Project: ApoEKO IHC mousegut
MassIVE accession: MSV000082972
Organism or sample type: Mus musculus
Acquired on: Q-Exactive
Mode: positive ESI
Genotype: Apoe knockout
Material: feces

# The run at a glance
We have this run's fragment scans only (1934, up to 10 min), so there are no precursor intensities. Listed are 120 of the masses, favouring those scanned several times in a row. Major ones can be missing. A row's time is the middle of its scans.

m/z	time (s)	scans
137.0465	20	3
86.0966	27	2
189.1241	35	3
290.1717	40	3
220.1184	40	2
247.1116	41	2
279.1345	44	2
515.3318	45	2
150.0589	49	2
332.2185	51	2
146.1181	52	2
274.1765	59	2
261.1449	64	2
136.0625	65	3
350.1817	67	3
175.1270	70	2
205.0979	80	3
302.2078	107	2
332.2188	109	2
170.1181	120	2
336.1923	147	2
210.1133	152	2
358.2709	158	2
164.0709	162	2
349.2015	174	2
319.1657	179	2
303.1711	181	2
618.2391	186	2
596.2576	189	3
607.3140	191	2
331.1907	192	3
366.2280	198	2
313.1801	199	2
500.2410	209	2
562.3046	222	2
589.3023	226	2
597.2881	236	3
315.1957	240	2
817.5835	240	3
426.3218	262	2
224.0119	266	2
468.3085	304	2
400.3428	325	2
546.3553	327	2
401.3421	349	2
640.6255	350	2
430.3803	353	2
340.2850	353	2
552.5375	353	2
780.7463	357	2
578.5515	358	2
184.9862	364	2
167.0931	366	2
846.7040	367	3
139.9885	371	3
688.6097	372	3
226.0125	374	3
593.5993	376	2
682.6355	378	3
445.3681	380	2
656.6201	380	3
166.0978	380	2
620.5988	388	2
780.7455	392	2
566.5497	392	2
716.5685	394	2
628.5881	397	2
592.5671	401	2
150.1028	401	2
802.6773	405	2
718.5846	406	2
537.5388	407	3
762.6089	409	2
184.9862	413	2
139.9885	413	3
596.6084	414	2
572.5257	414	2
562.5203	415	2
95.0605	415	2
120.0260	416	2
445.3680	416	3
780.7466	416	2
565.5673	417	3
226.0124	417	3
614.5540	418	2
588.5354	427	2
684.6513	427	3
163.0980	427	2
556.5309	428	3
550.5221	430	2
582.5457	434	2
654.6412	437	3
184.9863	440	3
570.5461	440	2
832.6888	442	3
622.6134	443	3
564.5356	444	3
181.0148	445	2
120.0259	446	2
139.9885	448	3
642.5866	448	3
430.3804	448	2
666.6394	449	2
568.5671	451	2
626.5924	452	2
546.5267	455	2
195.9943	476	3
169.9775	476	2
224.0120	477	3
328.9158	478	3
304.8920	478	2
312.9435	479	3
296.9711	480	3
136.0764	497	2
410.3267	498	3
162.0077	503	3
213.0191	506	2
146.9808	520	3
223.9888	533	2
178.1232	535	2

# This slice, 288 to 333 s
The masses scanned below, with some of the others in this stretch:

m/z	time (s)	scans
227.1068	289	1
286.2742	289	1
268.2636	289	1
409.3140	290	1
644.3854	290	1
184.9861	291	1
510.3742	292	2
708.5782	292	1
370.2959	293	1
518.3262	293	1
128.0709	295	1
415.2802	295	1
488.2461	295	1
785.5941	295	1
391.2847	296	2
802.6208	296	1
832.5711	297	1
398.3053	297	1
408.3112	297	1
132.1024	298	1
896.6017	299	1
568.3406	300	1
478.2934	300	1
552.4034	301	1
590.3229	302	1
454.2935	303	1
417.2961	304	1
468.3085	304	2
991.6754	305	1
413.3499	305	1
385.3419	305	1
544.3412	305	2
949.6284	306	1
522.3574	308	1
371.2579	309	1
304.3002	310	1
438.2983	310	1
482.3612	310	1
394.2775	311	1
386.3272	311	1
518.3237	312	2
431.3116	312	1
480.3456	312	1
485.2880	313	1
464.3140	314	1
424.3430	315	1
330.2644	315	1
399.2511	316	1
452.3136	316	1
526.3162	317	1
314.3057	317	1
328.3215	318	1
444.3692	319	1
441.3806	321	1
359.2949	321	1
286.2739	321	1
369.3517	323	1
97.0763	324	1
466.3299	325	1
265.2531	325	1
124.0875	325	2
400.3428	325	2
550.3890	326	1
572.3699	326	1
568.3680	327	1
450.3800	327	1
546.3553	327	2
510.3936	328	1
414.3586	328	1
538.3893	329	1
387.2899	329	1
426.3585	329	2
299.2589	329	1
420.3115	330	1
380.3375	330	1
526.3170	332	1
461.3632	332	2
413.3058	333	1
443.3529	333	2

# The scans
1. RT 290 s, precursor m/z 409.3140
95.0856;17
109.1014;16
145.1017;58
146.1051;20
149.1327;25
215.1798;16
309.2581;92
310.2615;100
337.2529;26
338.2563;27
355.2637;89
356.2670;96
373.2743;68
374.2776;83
Ion formula C24H42NO4+; adduct and structure open. Class: Steroids and steroid derivatives. What was isolated is the M+1 isotope of that ion.

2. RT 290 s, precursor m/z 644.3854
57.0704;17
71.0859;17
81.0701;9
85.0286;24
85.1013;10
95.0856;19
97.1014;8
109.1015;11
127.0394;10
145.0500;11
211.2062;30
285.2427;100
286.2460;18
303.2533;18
Ion formula probably C29H58NO14+.
Peak assignments: 57.0704 C4H9+; 71.0859 C5H11+; 81.0701 C6H9+; 85.0286 C4H5O2+; 85.1013 C6H13+; 95.0856 C7H11+; 97.1014 C7H13+; 109.1015 C8H13+; 127.0394 C6H7O3+; 145.0500 C6H9O4+; 211.2062 C14H27O+; 285.2427 C17H33O3+; 303.2533 C17H35O4+

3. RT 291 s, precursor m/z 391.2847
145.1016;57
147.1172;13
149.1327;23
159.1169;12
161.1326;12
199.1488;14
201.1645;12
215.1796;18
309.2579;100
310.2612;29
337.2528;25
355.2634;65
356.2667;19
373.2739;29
Putatively 12-Ketolithocholic acid (C24H38O4, [M+H]+): CC(CCC(=O)O)C1CCC2C3CCC4CC(O)CCC4(C)C3CC(=O)C12C Regioisomers cannot be ruled out by MS2.
Peak assignments: 145.1016 C11H13+; 147.1172 C11H15+; 149.1327 C11H17+; 159.1169 C12H15+; 161.1326 C12H17+; 199.1488 C15H19+; 201.1645 C15H21+; 215.1796 C16H23+; 309.2579 C23H33+; 337.2528 C24H33O+ (loss of 3 H2O); 355.2634 C24H35O2+ (loss of 2 H2O); 373.2739 C24H37O3+ (loss of H2O)

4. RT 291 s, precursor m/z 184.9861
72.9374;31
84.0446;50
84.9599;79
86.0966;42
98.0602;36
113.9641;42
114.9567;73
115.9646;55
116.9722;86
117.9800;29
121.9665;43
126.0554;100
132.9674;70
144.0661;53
Not annotated.

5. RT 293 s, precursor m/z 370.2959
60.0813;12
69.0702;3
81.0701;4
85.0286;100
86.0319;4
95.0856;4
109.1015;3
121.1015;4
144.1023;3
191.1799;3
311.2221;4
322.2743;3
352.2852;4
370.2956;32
Level 3: CAR 14:1 | C21H39NO4 | [M+H]+.
Peak assignments: 60.0813 C3H10N+; 85.0286 C4H5O2+; 95.0856 C7H11+; 311.2221 C18H31O4+ (loss of C3H9N); 370.2956 precursor

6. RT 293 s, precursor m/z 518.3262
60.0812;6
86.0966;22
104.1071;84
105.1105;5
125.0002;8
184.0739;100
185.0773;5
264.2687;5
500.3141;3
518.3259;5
Fragments are those of a lysophosphatidylcholine. Mass fits LPC 18:3, C26H48NO7P, as [M+H]+. The chain is known only by its carbons and double bonds.
Peak assignments: 60.0812 C3H10N+; 86.0966 C5H12N+; 104.1071 C5H14NO+; 125.0002 C2H6O4P+; 184.0739 C5H15NO4P+; 264.2687 C18H34N+; 518.3259 precursor

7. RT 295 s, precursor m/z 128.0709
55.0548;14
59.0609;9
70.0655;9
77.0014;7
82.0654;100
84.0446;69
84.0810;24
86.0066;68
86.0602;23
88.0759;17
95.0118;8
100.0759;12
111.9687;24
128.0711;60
Ion formula C6H10NO2+; adduct and structure open.
Ranked candidates for C6H11NO3 [M+H-H2O]+: Allysine, NC(CCCC=O)C(=O)O 7%; 5-oxo-norleucine, CC(=O)CCC(N)C(=O)O 4%; 4-amino-5-oxohexanoic acid, CC(=O)C(N)CCC(=O)O 4%; not listed 85%
Peak assignments: 55.0548 C4H7+ (loss of C2H3NO2); 70.0655 C4H8N+ (loss of C2H2O2); 82.0654 C5H8N+ (loss of CH2O2); 84.0446 C4H6NO+ (loss of C2H4O); 84.0810 C5H10N+ (loss of CO2); 86.0602 C4H8NO+ (loss of C2H2O); 100.0759 C5H10NO+ (loss of CO); 128.0711 precursor

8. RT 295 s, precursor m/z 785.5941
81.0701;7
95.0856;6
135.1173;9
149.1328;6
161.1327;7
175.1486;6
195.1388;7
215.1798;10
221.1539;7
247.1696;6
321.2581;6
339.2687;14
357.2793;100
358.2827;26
Ion formula C48H81O8+; adduct and structure open. Class: Steroids and steroid derivatives.
Peak assignments: 81.0701 C6H9+; 95.0856 C7H11+; 135.1173 C10H15+; 149.1328 C11H17+; 161.1327 C12H17+; 175.1486 C13H19+; 195.1388 C12H19O2+; 215.1798 C16H23+; 221.1539 C14H21O2+; 247.1696 C16H23O2+; 321.2581 C24H33+; 339.2687 C24H35O+; 357.2793 C24H37O2+

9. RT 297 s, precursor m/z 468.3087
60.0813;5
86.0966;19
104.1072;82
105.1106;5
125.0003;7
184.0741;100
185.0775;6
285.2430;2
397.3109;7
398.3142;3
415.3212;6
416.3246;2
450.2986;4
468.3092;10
Fragments are those of a lysophosphatidylcholine. Mass fits LPC 14:0, C22H46NO7P, as [M+H]+.
Peak assignments: 60.0813 C3H10N+; 86.0966 C5H12N+; 104.1072 C5H14NO+; 125.0003 C2H6O4P+; 184.0741 C5H15NO4P+; 450.2986 C22H45NO6P+ (loss of H2O); 468.3092 precursor

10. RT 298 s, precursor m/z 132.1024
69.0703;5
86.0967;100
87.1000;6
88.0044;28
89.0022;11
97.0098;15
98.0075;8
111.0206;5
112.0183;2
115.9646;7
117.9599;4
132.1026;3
Likely formula C6H13NO2 ([M+H]+, ion C6H14NO2+). Class: Carboxylic acids and derivatives.
Ranked candidates for C6H13NO2 [M+H]+: Leucine, CC(C)CC(N)C(=O)O 13%; Isoleucine, CCC(C)C(N)C(=O)O 6%; Norleucine, CCCCC(N)C(=O)O 4%; not listed 77%
Peak assignments: 69.0703 C5H9+ (loss of CH5NO2); 86.0967 C5H12N+ (loss of CH2O2); 132.1026 precursor

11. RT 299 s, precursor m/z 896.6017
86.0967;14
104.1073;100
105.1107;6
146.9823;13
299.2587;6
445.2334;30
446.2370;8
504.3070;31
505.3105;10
By mass alone: 104.1073 C5H14NO+, 86.0967 C5H12N+.

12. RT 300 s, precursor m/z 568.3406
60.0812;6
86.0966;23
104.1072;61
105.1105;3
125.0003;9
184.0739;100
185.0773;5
[M+H]+ of LPC 22:6, C30H50NO7P (rule-based lipid annotation). The chain is known only by its carbons and double bonds.
Peak assignments: 60.0812 C3H10N+; 86.0966 C5H12N+; 104.1072 C5H14NO+; 125.0003 C2H6O4P+; 184.0739 C5H15NO4P+

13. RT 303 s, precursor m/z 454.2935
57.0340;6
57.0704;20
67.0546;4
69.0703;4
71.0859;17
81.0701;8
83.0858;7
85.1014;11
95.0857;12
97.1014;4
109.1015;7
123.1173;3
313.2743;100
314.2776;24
Fragments are those of a lysophosphatidylethanolamine. Mass fits LPE 16:0, C21H44NO7P, as [M+H]+.
Peak assignments: 57.0340 C3H5O+; 57.0704 C4H9+; 69.0703 C5H9+; 71.0859 C5H11+; 81.0701 C6H9+; 83.0858 C6H11+; 85.1014 C6H13+; 95.0857 C7H11+; 97.1014 C7H13+; 109.1015 C8H13+; 313.2743 C19H37O3+

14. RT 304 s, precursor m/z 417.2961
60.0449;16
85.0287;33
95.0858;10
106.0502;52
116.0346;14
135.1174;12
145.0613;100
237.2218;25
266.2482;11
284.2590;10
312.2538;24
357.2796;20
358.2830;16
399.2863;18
Likely formula C21H40N2O6 ([M+H]+, ion C21H41N2O6+). Class: Carboxylic acids and derivatives.
Ranked candidates for C21H40N2O6 [M+H]+: CCCCCCCCCCCCCC(O)CC(=O)NCC(=O)NC(CO)C(=O)O (in silico) 15%; CC(C)CCCCCCCCCCC(O)CC(=O)NCC(=O)NC(CO)C(=O)O (in silico) 6%; not listed 79%
Peak assignments: 60.0449 C2H6NO+; 85.0287 C4H5O2+; 95.0858 C7H11+; 106.0502 C3H8NO3+; 116.0346 C4H6NO3+; 135.1174 C10H15+; 145.0613 C5H9N2O3+; 237.2218 C16H29O+; 266.2482 C17H32NO+; 284.2590 C17H34NO2+; 312.2538 C18H34NO3+; 399.2863 C21H39N2O5+ (loss of H2O)

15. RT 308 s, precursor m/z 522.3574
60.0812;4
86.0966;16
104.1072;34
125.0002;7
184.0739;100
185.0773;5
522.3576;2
Level 3: LPC 18:1 | C26H52NO7P | [M+H]+.
Peak assignments: 60.0812 C3H10N+; 86.0966 C5H12N+; 104.1072 C5H14NO+; 125.0002 C2H6O4P+; 184.0739 C5H15NO4P+; 522.3576 precursor

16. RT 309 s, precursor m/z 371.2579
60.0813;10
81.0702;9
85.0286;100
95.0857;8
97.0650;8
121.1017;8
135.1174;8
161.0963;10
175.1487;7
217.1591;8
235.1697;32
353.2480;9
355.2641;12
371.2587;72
Ion formula C24H35O3+; adduct and structure open.
Peak assignments: 81.0702 C6H9+; 85.0286 C4H5O2+; 95.0857 C7H11+; 97.0650 C6H9O+; 121.1017 C9H13+; 135.1174 C10H15+; 161.0963 C11H13O+; 175.1487 C13H19+; 217.1591 C15H21O+; 235.1697 C15H23O2+; 353.2480 C24H33O2+ (loss of H2O); 371.2587 precursor

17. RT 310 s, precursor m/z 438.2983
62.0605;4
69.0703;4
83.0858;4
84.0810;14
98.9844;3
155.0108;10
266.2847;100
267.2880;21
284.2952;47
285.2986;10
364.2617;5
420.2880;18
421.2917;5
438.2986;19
Level 3: C21H44NO6P | [M+H]+ | LPE O-16:1 or isomer. Double-bond position and branching are not determined.
Peak assignments: 83.0858 C6H11+; 84.0810 C5H10N+; 98.9844 H4O4P+; 155.0108 C3H8O5P+; 266.2847 C18H36N+; 284.2952 C18H38NO+; 364.2617 C18H39NO4P+ (loss of C3H6O2); 420.2880 C21H43NO5P+ (loss of H2O); 438.2986 precursor

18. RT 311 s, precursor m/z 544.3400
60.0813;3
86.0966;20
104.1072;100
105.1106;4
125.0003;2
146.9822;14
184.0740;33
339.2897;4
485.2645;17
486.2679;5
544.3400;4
Elutes with scan 15, and together they fit one molecule, C26H52NO7P, as [M+H]+ there and [M+Na]+ here. C26H52NO7P, [M+Na]+: LPC 18:1 or an isomer (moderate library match). Double-bond position and branching are not determined.
Peak assignments: 86.0966 C5H12N+; 104.1072 C5H14NO+; 146.9822 C2H5NaO4P+; 339.2897 C21H39O3+; 485.2645 C23H43NaO7P+ (loss of C3H9N); 544.3400 precursor

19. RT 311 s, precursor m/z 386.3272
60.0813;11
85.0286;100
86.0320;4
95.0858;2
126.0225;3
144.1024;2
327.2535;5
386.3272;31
Level 3: CAR 15:0 | C22H43NO4 | [M+H]+.
Peak assignments: 60.0813 C3H10N+; 85.0286 C4H5O2+; 327.2535 C19H35O4+ (loss of C3H9N); 386.3272 precursor

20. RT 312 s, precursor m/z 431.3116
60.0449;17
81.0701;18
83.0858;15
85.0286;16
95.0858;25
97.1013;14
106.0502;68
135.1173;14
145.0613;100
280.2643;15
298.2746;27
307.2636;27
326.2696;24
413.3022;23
Likely formula C22H42N2O6 ([M+H]+, ion C22H43N2O6+). Class: Carboxylic acids and derivatives.
Peak assignments: 60.0449 C2H6NO+; 81.0701 C6H9+; 83.0858 C6H11+; 85.0286 C4H5O2+; 95.0858 C7H11+; 97.1013 C7H13+; 106.0502 C3H8NO3+; 135.1173 C10H15+; 145.0613 C5H9N2O3+; 280.2643 C18H34NO+; 298.2746 C18H36NO2+; 307.2636 C20H35O2+; 326.2696 C19H36NO3+; 413.3022 C22H41N2O5+ (loss of H2O)

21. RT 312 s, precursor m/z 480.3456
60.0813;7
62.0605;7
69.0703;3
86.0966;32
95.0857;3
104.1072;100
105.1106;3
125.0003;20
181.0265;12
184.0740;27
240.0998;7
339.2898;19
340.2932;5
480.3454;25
Ion formula C24H51NO6P+; adduct and structure open.
Peak assignments: 60.0813 C3H10N+; 62.0605 C2H8NO+; 86.0966 C5H12N+; 104.1072 C5H14NO+; 125.0003 C2H6O4P+; 181.0265 C5H10O5P+; 184.0740 C5H15NO4P+; 240.0998 C8H19NO5P+; 339.2898 C21H39O3+; 480.3454 precursor

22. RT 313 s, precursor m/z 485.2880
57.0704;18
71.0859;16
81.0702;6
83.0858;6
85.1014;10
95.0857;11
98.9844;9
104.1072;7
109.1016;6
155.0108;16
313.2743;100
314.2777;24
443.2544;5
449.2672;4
[M+H]+ of C22H45O9P. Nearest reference: LPG 16:0; the fit is partial. Branching and the place of the chain on the backbone are not determined.
Peak assignments: 109.1016 C8H13+; 155.0108 C3H8O5P+; 313.2743 C19H37O3+; 449.2672 C22H42O7P+ (loss of 2 H2O)

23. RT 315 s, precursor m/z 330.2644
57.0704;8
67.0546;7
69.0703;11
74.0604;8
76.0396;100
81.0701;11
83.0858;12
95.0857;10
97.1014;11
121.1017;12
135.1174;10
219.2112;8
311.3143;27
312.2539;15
Putatively 3-hydroxyhexadecanoyl glycine (C18H35NO4, [M+H]+): CCCCCCCCCCCCCC(O)CC(=O)NCC(=O)O Chain isomers are possible.
Peak assignments: 57.0704 C4H9+; 67.0546 C5H7+; 69.0703 C5H9+; 76.0396 C2H6NO2+; 81.0701 C6H9+; 83.0858 C6H11+; 95.0857 C7H11+; 97.1014 C7H13+; 121.1017 C9H13+; 135.1174 C10H15+; 219.2112 C16H27+; 312.2539 C18H34NO3+ (loss of H2O)

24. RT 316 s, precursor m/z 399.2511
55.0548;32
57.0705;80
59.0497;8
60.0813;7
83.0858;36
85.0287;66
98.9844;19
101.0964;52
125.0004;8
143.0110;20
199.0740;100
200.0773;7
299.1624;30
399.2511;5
C18H39O7P, seen as [M+H]+; assigned to Tri(butoxyethyl)phosphate, CCCCOCCOP(=O)(OCCOCCCC)OCCOCCCC.
Ranked candidates for C18H39O7P [M+H]+: Tri(butoxyethyl)phosphate, CCCCOCCOP(=O)(OCCOCCCC)OCCOCCCC 93%; not listed 7%
Peak assignments: 55.0548 C4H7+; 57.0705 C4H9+ (*CCCC); 59.0497 C3H7O+; 83.0858 C6H11+; 85.0287 C4H5O2+; 98.9844 H4O4P+; 101.0964 C6H13O+ (*CCOCCCC); 125.0004 C2H6O4P+; 143.0110 C2H8O5P+; 199.0740 C6H16O5P+; 299.1624 C12H28O6P+ (*OP(=O)(OCCOCCCC)OCCOCCCC); 399.2511 precursor

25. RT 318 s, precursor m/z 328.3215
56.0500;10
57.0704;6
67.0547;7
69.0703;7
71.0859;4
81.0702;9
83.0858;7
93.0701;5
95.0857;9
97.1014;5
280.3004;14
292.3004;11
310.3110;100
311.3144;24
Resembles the [M+H]+ spectrum of SPB 17:1;O2 (m/z 286.2741); the precursor differs by +C3H6. (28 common, 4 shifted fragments) So [M+H]+ of C20H41NO2. Likely change: C3H6 more (longer chain). The formula is firmer than the structure.
Peak assignments: 56.0500 C3H6N+; 57.0704 C4H9+; 67.0547 C5H7+; 69.0703 C5H9+; 71.0859 C5H11+; 81.0702 C6H9+; 83.0858 C6H11+; 93.0701 C7H9+; 95.0857 C7H11+; 97.1014 C7H13+; 280.3004 C19H38N+ (loss of CH4O2); 292.3004 C20H38N+ (loss of 2 H2O); 310.3110 C20H40NO+ (loss of H2O)

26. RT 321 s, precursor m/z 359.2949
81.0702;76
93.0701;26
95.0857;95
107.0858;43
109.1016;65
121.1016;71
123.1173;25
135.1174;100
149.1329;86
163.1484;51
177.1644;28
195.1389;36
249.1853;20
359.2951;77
Lithocholic acid, C24H40O3, [M+H-H2O]+, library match (level 2). SMILES CC(CCC(=O)O)C1CCC2C3CCC4CC(O)CCC4(C)C3CCC12C.
Peak assignments: 81.0702 C6H9+; 93.0701 C7H9+; 95.0857 C7H11+; 107.0858 C8H11+; 109.1016 C8H13+; 121.1016 C9H13+; 123.1173 C9H15+; 135.1174 C10H15+; 149.1329 C11H17+; 163.1484 C12H19+; 177.1644 C13H21+; 195.1389 C12H19O2+; 249.1853 C16H25O2+; 359.2951 precursor

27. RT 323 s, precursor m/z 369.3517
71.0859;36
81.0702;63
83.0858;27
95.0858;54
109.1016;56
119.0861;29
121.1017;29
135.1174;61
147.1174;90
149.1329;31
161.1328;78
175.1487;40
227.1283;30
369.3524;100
Ion formula C27H45+; adduct and structure open.
Peak assignments: 71.0859 C5H11+; 81.0702 C6H9+; 83.0858 C6H11+; 95.0858 C7H11+; 109.1016 C8H13+; 119.0861 C9H11+; 121.1017 C9H13+; 135.1174 C10H15+; 147.1174 C11H15+; 149.1329 C11H17+; 161.1328 C12H17+; 175.1487 C13H19+; 369.3524 precursor

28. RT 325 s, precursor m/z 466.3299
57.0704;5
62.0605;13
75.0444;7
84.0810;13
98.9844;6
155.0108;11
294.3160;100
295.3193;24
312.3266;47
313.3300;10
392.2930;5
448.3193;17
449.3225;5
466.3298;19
Likely formula C23H48NO6P ([M+H]+, ion C23H49NO6P+).
Ranked candidates for C23H48NO6P [M+H]+: CCCCCCCCC=CCCCCCCCCNCCOP(=O)(O)OCC(O)CO (in silico) 9%; not listed 91%
Peak assignments: 57.0704 C4H9+; 62.0605 C2H8NO+; 75.0444 C3H7O2+; 84.0810 C5H10N+; 98.9844 H4O4P+; 155.0108 C3H8O5P+; 294.3160 C20H40N+; 312.3266 C20H42NO+; 392.2930 C20H43NO4P+ (loss of C3H6O2); 448.3193 C23H47NO5P+ (loss of H2O); 466.3298 precursor

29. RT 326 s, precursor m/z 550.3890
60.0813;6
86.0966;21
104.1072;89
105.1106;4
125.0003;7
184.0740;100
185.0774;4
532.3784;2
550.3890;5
[M+H]+ of LPC 20:1, C28H56NO7P (rule-based lipid annotation).
Peak assignments: 60.0813 C3H10N+; 86.0966 C5H12N+; 104.1072 C5H14NO+; 125.0003 C2H6O4P+; 184.0740 C5H15NO4P+; 550.3890 precursor

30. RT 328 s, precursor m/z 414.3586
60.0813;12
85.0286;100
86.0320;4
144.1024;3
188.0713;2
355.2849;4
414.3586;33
[M+H]+ of CAR 17:0, C24H47NO4 (rule-based lipid annotation).
Peak assignments: 60.0813 C3H10N+; 85.0286 C4H5O2+; 414.3586 precursor

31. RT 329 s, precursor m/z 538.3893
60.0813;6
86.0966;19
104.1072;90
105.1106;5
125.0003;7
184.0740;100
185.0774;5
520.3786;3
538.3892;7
Fragments are those of a lysophosphatidylcholine. Mass fits LPC 19:0, C27H56NO7P, as [M+H]+.
Peak assignments: 60.0813 C3H10N+; 86.0966 C5H12N+; 104.1072 C5H14NO+; 125.0003 C2H6O4P+; 184.0740 C5H15NO4P+; 538.3892 precursor

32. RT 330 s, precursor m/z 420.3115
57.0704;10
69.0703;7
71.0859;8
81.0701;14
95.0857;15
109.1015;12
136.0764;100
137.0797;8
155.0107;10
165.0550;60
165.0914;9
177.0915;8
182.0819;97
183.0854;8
Putatively Tyr-C16:0 (C25H41NO4, [M+H]+): CCCCCCCCCCCCCCCC(=O)NC(Cc1ccc(O)cc1)C(=O)O Chain isomers are possible.
Peak assignments: 57.0704 C4H9+; 69.0703 C5H9+; 71.0859 C5H11+; 81.0701 C6H9+; 95.0857 C7H11+; 109.1015 C8H13+; 136.0764 C8H10NO+; 165.0550 C9H9O3+; 165.0914 C10H13O2+; 182.0819 C9H12NO3+

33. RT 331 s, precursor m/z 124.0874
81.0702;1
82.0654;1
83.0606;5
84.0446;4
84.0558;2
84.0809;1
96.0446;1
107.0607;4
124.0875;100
Ion formula C6H10N3+; adduct and structure open.
Peak assignments: 82.0654 C5H8N+ (loss of CH2N2); 83.0606 C4H7N2+ (loss of C2H3N); 84.0558 C3H6N3+ (loss of C3H4); 84.0809 C5H10N+ (loss of CN2); 107.0607 C6H7N2+ (loss of NH3); 124.0875 precursor

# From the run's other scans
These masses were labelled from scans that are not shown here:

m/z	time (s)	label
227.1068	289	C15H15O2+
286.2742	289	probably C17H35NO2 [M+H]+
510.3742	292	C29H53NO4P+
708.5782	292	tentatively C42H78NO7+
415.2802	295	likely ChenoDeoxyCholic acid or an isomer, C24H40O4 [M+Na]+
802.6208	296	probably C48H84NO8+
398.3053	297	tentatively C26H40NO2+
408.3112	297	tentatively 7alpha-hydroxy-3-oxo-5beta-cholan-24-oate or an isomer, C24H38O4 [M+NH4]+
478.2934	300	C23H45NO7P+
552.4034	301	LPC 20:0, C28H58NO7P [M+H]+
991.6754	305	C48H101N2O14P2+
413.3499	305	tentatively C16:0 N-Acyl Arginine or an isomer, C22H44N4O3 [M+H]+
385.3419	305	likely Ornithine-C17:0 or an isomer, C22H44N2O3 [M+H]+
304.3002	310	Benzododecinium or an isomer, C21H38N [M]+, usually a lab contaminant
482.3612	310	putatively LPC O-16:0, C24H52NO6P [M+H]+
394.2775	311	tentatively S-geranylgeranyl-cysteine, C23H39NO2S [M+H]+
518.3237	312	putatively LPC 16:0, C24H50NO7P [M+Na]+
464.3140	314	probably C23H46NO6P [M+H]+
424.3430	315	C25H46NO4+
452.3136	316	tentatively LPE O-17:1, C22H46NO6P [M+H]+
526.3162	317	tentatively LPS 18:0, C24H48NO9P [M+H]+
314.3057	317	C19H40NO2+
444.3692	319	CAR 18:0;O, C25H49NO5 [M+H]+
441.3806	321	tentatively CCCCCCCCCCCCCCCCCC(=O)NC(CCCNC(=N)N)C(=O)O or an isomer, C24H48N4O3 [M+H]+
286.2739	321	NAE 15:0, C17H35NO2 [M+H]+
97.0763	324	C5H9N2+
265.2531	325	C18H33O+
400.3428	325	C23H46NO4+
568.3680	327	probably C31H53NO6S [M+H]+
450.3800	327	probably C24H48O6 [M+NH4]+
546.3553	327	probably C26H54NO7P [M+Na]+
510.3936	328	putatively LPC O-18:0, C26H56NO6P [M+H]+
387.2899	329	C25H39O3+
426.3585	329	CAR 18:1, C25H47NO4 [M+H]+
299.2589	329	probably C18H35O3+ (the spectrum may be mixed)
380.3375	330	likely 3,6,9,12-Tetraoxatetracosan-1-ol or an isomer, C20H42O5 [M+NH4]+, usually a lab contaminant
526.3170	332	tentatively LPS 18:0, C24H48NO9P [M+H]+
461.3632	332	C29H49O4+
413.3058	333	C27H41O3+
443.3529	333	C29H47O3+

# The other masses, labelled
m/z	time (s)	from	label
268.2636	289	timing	probably [M+H-H2O]+ of the molecule that gives 286.2742 (C17H35NO2)
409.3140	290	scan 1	perhaps an isotope peak of C24H42NO4+
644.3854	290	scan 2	tentatively C29H58NO14+
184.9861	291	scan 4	unknown
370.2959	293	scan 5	CAR 14:1, C21H39NO4 [M+H]+
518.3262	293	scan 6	LPC 18:3, C26H48NO7P [M+H]+
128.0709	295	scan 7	C6H10NO2+
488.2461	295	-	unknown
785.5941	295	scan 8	C48H81O8+
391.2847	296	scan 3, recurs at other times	putatively 12-Ketolithocholic acid, C24H38O4 [M+H]+ (perhaps background, or a peak's tail)
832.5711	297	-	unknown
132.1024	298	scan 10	probably C6H13NO2 [M+H]+
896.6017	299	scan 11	unknown
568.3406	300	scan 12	LPC 22:6, C30H50NO7P [M+H]+
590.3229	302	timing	probably [M+Na]+ of the molecule that gives 568.3406 (LPC 22:6)
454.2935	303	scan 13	LPE 16:0, C21H44NO7P [M+H]+
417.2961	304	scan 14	probably C21H40N2O6 [M+H]+
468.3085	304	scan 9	LPC 14:0, C22H46NO7P [M+H]+
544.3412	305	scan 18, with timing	probably [M+Na]+ of the molecule that gives 522.3574 (LPC 18:1)
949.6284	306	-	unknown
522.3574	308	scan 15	LPC 18:1, C26H52NO7P [M+H]+
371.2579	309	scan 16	C24H35O3+
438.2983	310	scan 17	tentatively LPE O-16:1 or an isomer, C21H44NO6P [M+H]+
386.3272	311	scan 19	CAR 15:0, C22H43NO4 [M+H]+
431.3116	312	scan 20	probably C22H42N2O6 [M+H]+
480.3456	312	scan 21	C24H51NO6P+
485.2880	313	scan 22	tentatively LPG 16:0 or an isomer, C22H45O9P [M+H]+
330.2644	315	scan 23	putatively 3-hydroxyhexadecanoyl glycine or an isomer, C18H35NO4 [M+H]+
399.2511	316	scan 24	Tri(butoxyethyl)phosphate, C18H39O7P [M+H]+, usually a lab contaminant
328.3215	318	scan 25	probably C20H41NO2 [M+H]+
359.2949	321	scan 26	putatively Lithocholic acid, C24H40O3 [M+H-H2O]+
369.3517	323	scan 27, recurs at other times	C27H45+ (perhaps background, or a peak's tail)
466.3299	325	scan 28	probably C23H48NO6P [M+H]+
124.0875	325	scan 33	C6H10N3+
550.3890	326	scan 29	LPC 20:1, C28H56NO7P [M+H]+
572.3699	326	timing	probably [M+Na]+ of the molecule that gives 550.3890 (LPC 20:1)
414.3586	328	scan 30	CAR 17:0, C24H47NO4 [M+H]+
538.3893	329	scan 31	LPC 19:0, C27H56NO7P [M+H]+
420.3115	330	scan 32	putatively Tyr-C16:0 or an isomer, C25H41NO4 [M+H]+

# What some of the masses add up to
- At 289 s, 2 masses probably come from one molecule, C17H35NO2: 286.2742 [M+H]+ and 268.2636 [M+H-H2O]+.
- At 300 s, 2 masses probably come from one molecule, LPC 22:6 (C30H50NO7P): 568.3406 [M+H]+ and 590.3229 [M+Na]+.
- At 308 s, 2 masses probably come from one molecule, LPC 18:1 (C26H52NO7P): 522.3574 [M+H]+ and 544.3412 [M+Na]+.
- At 326 s, 2 masses probably come from one molecule, LPC 20:1 (C28H56NO7P): 550.3890 [M+H]+ and 572.3699 [M+Na]+.